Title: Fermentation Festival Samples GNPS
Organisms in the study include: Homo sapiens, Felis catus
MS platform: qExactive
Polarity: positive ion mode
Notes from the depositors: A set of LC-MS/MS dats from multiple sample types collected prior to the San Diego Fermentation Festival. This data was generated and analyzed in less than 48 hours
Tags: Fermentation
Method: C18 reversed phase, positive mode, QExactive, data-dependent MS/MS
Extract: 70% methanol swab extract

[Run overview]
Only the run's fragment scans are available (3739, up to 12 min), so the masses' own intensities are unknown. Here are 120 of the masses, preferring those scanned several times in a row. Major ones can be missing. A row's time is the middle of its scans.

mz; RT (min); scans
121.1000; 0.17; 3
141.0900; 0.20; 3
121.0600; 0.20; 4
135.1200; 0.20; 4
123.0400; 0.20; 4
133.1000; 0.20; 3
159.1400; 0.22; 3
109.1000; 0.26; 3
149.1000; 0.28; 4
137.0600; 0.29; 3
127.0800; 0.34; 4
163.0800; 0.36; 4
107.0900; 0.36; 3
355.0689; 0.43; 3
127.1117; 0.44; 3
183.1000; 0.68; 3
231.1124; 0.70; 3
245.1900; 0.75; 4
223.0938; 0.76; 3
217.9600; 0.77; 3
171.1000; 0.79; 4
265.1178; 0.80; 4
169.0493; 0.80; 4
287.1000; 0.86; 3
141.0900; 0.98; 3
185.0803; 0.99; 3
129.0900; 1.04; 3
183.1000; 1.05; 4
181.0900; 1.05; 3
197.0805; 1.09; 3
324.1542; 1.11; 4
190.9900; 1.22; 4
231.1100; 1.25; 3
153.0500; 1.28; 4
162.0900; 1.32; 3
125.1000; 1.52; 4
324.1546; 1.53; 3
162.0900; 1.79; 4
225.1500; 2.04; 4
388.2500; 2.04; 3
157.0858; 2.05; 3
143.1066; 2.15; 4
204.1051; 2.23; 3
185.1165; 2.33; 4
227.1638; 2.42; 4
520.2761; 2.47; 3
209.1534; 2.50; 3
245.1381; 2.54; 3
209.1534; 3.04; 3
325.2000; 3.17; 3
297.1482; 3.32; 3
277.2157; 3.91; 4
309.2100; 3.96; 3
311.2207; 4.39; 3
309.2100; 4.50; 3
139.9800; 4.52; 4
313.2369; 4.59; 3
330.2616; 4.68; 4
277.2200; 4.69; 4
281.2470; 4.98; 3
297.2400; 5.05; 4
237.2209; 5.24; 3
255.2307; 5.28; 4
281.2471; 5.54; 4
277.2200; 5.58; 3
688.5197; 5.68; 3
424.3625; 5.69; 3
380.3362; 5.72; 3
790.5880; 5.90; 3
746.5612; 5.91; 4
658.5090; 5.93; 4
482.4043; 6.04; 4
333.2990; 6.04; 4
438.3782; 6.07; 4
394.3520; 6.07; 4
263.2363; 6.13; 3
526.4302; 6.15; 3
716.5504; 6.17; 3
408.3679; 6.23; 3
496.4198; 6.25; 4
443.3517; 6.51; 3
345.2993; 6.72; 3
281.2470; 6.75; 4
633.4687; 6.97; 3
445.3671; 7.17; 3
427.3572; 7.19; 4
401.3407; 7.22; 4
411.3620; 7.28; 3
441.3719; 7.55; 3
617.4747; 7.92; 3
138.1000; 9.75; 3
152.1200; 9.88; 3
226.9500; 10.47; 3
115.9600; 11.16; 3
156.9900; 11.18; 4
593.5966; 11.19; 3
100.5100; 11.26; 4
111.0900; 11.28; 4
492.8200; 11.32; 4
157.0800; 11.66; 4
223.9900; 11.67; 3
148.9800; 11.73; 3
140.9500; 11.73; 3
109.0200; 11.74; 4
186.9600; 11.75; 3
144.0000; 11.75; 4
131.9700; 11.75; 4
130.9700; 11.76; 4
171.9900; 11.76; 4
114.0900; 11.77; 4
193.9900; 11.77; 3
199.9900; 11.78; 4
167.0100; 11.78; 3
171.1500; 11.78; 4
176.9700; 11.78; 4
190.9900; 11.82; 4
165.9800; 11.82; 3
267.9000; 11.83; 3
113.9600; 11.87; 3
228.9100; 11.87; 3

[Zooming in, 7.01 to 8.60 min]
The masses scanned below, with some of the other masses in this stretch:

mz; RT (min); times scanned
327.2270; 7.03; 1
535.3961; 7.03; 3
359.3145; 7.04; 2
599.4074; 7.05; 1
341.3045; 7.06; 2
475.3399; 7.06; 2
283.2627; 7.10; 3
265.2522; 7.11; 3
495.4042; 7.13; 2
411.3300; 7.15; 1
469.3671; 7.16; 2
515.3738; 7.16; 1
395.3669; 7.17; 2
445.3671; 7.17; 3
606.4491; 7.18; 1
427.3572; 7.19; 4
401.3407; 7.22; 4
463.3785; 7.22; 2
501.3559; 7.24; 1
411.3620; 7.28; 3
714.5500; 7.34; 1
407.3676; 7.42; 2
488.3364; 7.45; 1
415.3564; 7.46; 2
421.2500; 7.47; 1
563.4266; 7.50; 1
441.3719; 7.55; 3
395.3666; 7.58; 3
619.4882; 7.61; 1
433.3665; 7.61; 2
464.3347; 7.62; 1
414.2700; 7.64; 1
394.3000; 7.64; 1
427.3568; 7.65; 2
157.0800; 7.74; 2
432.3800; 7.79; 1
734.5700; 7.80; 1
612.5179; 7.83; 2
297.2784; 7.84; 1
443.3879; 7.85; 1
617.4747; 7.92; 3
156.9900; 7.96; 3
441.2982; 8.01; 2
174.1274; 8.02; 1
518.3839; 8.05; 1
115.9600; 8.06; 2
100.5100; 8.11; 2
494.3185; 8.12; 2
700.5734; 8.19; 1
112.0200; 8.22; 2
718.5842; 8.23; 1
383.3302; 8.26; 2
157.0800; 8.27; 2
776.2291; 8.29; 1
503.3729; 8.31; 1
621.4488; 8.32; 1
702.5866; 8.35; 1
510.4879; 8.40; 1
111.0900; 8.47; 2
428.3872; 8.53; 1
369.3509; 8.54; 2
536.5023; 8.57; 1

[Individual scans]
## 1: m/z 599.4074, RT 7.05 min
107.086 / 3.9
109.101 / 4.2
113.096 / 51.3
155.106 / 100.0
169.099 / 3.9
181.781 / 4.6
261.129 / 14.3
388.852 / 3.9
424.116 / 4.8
Small ions: 155.106 C9H15O2+, 113.096 C7H13O+.

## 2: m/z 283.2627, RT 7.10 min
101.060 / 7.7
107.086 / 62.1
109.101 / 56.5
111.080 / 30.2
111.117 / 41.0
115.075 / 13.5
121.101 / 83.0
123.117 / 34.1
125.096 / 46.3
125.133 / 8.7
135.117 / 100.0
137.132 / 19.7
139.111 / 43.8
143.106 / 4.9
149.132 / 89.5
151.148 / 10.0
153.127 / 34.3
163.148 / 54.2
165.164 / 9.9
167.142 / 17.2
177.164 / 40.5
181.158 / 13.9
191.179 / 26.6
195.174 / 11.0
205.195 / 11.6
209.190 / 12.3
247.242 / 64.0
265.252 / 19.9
Level 3: C18H34O2 | [M+H]+ | FA 18:1 or isomer.
Annotated peaks: m/z 107.086 C8H11+; m/z 109.101 C8H13+ loss of C10H22O2; m/z 111.080 C7H11O+ loss of C11H24O; m/z 111.117 C8H15+ loss of C10H20O2; m/z 115.075 C6H11O2+ loss of C12H24; m/z 121.101 C9H13+; m/z 123.117 C9H15+ loss of C9H20O2; m/z 125.096 C8H13O+ loss of C10H22O; m/z 125.133 C9H17+ loss of C9H18O2; m/z 135.117 C10H15+; m/z 137.132 C10H17+ loss of C8H18O2; m/z 139.111 C9H15O+ loss of C9H20O; m/z 143.106 C8H15O2+ loss of C10H20; m/z 149.132 C11H17+; m/z 151.148 C11H19+ loss of C7H16O2; m/z 153.127 C10H17O+ loss of C8H18O; m/z 165.164 C12H21+ loss of C6H14O2; m/z 167.142 C11H19O+ loss of C7H16O; m/z 181.158 C12H21O+ loss of C6H14O; m/z 195.174 C13H23O+ loss of C5H12O; m/z 205.195 C15H25+; m/z 209.190 C14H25O+ loss of C4H10O; m/z 247.242 C18H31+ loss of 2 H2O; m/z 265.252 C18H33O+ loss of H2O

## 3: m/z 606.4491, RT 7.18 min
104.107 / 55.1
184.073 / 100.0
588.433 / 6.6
lysophosphatidylcholine; LPC 24:1; C32H64NO7P; [M+H]+.
Annotated peaks: m/z 104.107 C5H14NO+; m/z 184.073 C5H15NO4P+

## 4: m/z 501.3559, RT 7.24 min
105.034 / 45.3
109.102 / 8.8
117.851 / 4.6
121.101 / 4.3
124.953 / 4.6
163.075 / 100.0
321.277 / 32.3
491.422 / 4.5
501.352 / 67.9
No confident match or formula.

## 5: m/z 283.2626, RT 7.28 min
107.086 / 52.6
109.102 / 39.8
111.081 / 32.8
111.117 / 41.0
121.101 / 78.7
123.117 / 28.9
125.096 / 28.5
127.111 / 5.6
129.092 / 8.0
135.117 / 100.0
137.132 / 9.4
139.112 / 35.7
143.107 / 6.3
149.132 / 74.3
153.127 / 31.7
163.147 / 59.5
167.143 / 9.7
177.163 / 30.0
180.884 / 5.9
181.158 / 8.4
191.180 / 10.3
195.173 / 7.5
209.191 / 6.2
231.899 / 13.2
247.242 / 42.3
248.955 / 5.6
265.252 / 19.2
[M+H]+ of C18H34O2. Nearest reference: FA 18:1; the fit is partial.
Annotated peaks: m/z 107.086 C8H11+; m/z 109.102 C8H13+ loss of C10H22O2; m/z 111.081 C7H11O+ loss of C11H24O; m/z 111.117 C8H15+ loss of C10H20O2; m/z 121.101 C9H13+; m/z 123.117 C9H15+ loss of C9H20O2; m/z 125.096 C8H13O+ loss of C10H22O; m/z 129.092 C7H13O2+ loss of C11H22; m/z 135.117 C10H15+; m/z 137.132 C10H17+ loss of C8H18O2; m/z 139.112 C9H15O+ loss of C9H20O; m/z 143.107 C8H15O2+ loss of C10H20; m/z 149.132 C11H17+; m/z 153.127 C10H17O+ loss of C8H18O; m/z 167.143 C11H19O+ loss of C7H16O; m/z 181.158 C12H21O+ loss of C6H14O; m/z 195.173 C13H23O+ loss of C5H12O; m/z 209.191 C14H25O+ loss of C4H10O; m/z 247.242 C18H31+ loss of 2 H2O; m/z 265.252 C18H33O+ loss of H2O

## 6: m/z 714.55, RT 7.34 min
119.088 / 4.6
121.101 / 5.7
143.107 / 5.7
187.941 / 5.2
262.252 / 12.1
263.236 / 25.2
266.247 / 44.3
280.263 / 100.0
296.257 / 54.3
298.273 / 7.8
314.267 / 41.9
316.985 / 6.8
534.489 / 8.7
Small ions: 143.107 C8H15O2+, 121.101 C9H13+.

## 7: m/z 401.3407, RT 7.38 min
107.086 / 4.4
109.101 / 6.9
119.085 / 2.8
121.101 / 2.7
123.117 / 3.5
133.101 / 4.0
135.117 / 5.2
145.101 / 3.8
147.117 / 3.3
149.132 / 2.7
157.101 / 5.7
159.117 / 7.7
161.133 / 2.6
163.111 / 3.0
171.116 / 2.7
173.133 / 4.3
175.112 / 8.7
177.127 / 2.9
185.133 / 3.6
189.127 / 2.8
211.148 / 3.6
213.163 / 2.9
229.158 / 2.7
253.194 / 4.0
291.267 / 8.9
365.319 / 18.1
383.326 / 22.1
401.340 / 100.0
Small ions: 173.133 C13H17+, 171.116 C13H15+, 163.111 C11H15O+, 161.133 C12H17+, 159.117 C12H15+, 157.101 C12H13+, 149.132 C11H17+, 147.117 C11H15+, 145.101 C11H13+, 135.117 C10H15+, 133.101 C10H13+, 123.117 C9H15+, 121.101 C9H13+, 119.085 C9H11+, 109.101 C8H13+, 107.086 C8H11+.

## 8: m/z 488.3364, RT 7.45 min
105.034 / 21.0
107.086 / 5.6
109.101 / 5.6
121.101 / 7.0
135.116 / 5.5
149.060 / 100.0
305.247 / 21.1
Small ions: 135.116 C10H15+, 121.101 C9H13+, 109.101 C8H13+, 107.086 C8H11+.

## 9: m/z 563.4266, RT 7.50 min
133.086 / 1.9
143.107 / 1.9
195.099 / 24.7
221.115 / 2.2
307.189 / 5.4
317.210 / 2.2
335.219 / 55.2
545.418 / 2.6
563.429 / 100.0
Unknown.

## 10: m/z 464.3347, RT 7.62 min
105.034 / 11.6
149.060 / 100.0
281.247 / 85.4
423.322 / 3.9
Not annotated.

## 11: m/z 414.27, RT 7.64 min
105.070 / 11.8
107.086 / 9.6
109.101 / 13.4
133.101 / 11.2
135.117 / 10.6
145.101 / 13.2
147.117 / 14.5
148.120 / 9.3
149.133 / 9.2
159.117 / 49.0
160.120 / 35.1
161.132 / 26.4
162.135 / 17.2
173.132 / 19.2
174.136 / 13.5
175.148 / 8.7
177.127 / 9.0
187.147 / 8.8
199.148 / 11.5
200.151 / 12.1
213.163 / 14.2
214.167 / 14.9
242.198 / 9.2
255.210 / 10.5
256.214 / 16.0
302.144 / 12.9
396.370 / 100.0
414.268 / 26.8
Small ions: 173.132 C13H17+, 161.132 C12H17+, 159.117 C12H15+, 149.133 C11H17+, 147.117 C11H15+, 145.101 C11H13+, 135.117 C10H15+, 133.101 C10H13+, 109.101 C8H13+, 107.086 C8H11+, 105.070 C8H9+.

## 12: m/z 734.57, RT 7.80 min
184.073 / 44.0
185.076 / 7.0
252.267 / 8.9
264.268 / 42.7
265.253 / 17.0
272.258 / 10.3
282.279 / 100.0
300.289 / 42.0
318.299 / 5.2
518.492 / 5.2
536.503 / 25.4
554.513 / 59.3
No confident match or formula.

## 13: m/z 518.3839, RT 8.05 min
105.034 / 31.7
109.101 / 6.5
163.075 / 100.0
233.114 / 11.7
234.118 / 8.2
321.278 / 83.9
Small ions: 109.101 C8H13+.

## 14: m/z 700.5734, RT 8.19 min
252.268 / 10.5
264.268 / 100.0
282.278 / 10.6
The fragments point to hexosylceramide: HexCer 18:1;O2/16:0, C40H77NO8, [M+H]+.
Annotated peaks: m/z 252.268 C17H34N+; m/z 264.268 C18H34N+; m/z 282.278 C18H36NO+

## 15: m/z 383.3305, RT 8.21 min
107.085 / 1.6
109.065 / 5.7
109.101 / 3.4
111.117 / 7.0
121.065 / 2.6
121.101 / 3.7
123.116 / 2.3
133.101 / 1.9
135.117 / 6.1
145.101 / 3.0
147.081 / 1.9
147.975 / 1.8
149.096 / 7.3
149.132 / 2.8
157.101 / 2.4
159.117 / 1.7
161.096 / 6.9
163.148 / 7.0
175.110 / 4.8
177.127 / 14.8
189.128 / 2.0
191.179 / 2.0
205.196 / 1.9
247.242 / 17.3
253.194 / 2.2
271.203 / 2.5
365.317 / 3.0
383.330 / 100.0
[M+H]+ of C27H42O. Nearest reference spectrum Cholest-4,6-Dien-3-One, CC(C)CCCC(C)C1CCC2C3C=CC4=CC(=O)CCC4(C)C3CCC12C; the fit is partial, so an isomer is as likely.
Annotated peaks: m/z 107.085 C8H11+; m/z 109.065 C7H9O+; m/z 109.101 C8H13+; m/z 111.117 C8H15+; m/z 121.101 C9H13+; m/z 123.116 C9H15+; m/z 133.101 C10H13+; m/z 135.117 C10H15+; m/z 145.101 C11H13+; m/z 149.096 C10H13O+; m/z 149.132 C11H17+; m/z 157.101 C12H13+; m/z 159.117 C12H15+; m/z 161.096 C11H13O+; m/z 163.148 C12H19+; m/z 189.128 C13H17O+ loss of C14H26; m/z 191.179 C14H23+ loss of C13H20O; m/z 247.242 C18H31+ loss of C9H12O; m/z 383.330 precursor

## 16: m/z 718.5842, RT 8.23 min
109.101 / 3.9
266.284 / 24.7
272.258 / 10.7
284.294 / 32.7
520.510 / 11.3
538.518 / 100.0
Unassigned.

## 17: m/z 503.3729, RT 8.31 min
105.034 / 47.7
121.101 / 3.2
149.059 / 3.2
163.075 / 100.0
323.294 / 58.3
No confident match or formula.

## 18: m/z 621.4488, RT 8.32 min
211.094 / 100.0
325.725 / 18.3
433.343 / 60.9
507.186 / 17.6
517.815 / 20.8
Best ion formula, uncertain: C35H64NaO7+. The selected precursor is its M+2 isotope peak.

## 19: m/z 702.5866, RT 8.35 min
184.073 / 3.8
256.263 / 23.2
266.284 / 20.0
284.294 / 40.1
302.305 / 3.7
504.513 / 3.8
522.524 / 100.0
Tentative: HexCer 34:0;O2 (C40H79NO8, [M+H]+).
Annotated peaks: m/z 256.263 C16H34NO+; m/z 266.284 C18H36N+; m/z 284.294 C18H38NO+; m/z 302.305 C18H40NO2+; m/z 504.513 C34H66NO+ loss of C6H14O7; m/z 522.524 C34H68NO2+ loss of C6H12O6

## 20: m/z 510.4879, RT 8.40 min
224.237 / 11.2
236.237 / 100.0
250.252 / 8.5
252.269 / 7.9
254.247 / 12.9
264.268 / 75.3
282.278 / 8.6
Cer 32:1;O2, C32H63NO3, [M+H]+; ceramide by its class-specific fragments. Sum composition; the individual chains are not resolved.
Annotated peaks: m/z 224.237 C15H30N+; m/z 236.237 C16H30N+; m/z 250.252 C17H32N+; m/z 252.269 C17H34N+; m/z 254.247 C16H32NO+; m/z 264.268 C18H34N+; m/z 282.278 C18H36NO+

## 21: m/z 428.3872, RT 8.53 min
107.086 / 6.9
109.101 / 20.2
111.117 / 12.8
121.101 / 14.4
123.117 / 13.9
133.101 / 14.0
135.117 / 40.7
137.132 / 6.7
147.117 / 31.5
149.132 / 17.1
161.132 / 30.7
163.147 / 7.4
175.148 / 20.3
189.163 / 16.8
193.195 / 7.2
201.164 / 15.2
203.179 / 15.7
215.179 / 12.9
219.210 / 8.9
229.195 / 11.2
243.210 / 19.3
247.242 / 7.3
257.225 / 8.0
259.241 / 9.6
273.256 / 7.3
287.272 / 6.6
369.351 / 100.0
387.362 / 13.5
Small ions: 163.147 C12H19+, 161.132 C12H17+, 149.132 C11H17+, 147.117 C11H15+, 137.132 C10H17+, 135.117 C10H15+, 133.101 C10H13+, 123.117 C9H15+, 121.101 C9H13+, 111.117 C8H15+, 109.101 C8H13+, 107.086 C8H11+.

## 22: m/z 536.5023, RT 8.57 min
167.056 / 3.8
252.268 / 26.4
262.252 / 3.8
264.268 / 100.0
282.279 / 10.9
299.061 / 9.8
Lipid: Cer 18:1;O2/16:1 (C34H65NO3, [M+H]+).
Annotated peaks: m/z 252.268 C17H34N+; m/z 264.268 C18H34N+; m/z 282.279 C18H36NO+

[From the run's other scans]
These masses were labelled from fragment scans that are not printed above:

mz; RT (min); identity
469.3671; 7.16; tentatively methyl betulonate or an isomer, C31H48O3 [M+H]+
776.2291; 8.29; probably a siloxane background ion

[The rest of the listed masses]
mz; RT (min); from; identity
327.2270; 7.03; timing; probably [M+2Na-H]+ of the molecule that gives 283.2627 (tentatively FA 18:1 or an isomer)
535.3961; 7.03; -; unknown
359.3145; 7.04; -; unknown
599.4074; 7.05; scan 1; unknown
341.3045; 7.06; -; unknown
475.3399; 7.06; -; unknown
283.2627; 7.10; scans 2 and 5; tentatively FA 18:1 or an isomer, C18H34O2 [M+H]+
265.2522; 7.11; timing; probably [M+H-H2O]+ of the molecule that gives 283.2627 (tentatively FA 18:1 or an isomer)
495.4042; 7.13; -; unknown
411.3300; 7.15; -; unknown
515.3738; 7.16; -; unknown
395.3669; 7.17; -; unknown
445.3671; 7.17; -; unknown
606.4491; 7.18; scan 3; LPC 24:1, C32H64NO7P [M+H]+
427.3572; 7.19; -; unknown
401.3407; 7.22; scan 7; unknown
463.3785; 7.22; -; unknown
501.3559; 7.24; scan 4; unknown
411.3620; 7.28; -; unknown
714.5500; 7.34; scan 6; unknown
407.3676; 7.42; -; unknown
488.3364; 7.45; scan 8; unknown
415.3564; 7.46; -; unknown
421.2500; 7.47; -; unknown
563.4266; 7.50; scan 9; unknown
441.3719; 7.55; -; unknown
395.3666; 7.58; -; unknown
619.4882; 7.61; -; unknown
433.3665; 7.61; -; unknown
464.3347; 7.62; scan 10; unknown
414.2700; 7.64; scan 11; unknown
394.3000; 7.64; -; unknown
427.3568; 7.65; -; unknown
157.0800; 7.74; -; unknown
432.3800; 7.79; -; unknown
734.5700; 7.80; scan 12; unknown
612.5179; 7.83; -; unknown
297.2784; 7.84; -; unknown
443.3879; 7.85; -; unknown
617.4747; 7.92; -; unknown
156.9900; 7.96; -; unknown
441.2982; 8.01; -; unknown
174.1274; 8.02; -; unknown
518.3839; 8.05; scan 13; unknown
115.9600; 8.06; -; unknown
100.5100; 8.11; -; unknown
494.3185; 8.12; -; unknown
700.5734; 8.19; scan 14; HexCer 18:1;O2/16:0, C40H77NO8 [M+H]+
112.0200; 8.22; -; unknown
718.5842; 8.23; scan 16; unknown
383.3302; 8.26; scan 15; tentatively Cholest-4,6-Dien-3-One or an isomer, C27H42O [M+H]+
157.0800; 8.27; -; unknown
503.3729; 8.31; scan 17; unknown
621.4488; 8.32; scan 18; perhaps an isotope peak of C35H64NaO7+
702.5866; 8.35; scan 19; tentatively HexCer 34:0;O2 or an isomer, C40H79NO8 [M+H]+
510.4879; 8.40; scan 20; Cer 32:1;O2, C32H63NO3 [M+H]+
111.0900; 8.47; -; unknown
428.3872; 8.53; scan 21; unknown
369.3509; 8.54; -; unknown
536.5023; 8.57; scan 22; Cer 18:1;O2/16:1, C34H65NO3 [M+H]+

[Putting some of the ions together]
- At 7.10 min, 3 masses probably come from one molecule, tentatively FA 18:1 or an isomer (C18H34O2): 283.2627 [M+H]+, 265.2522 [M+H-H2O]+ and 327.2270 [M+2Na-H]+.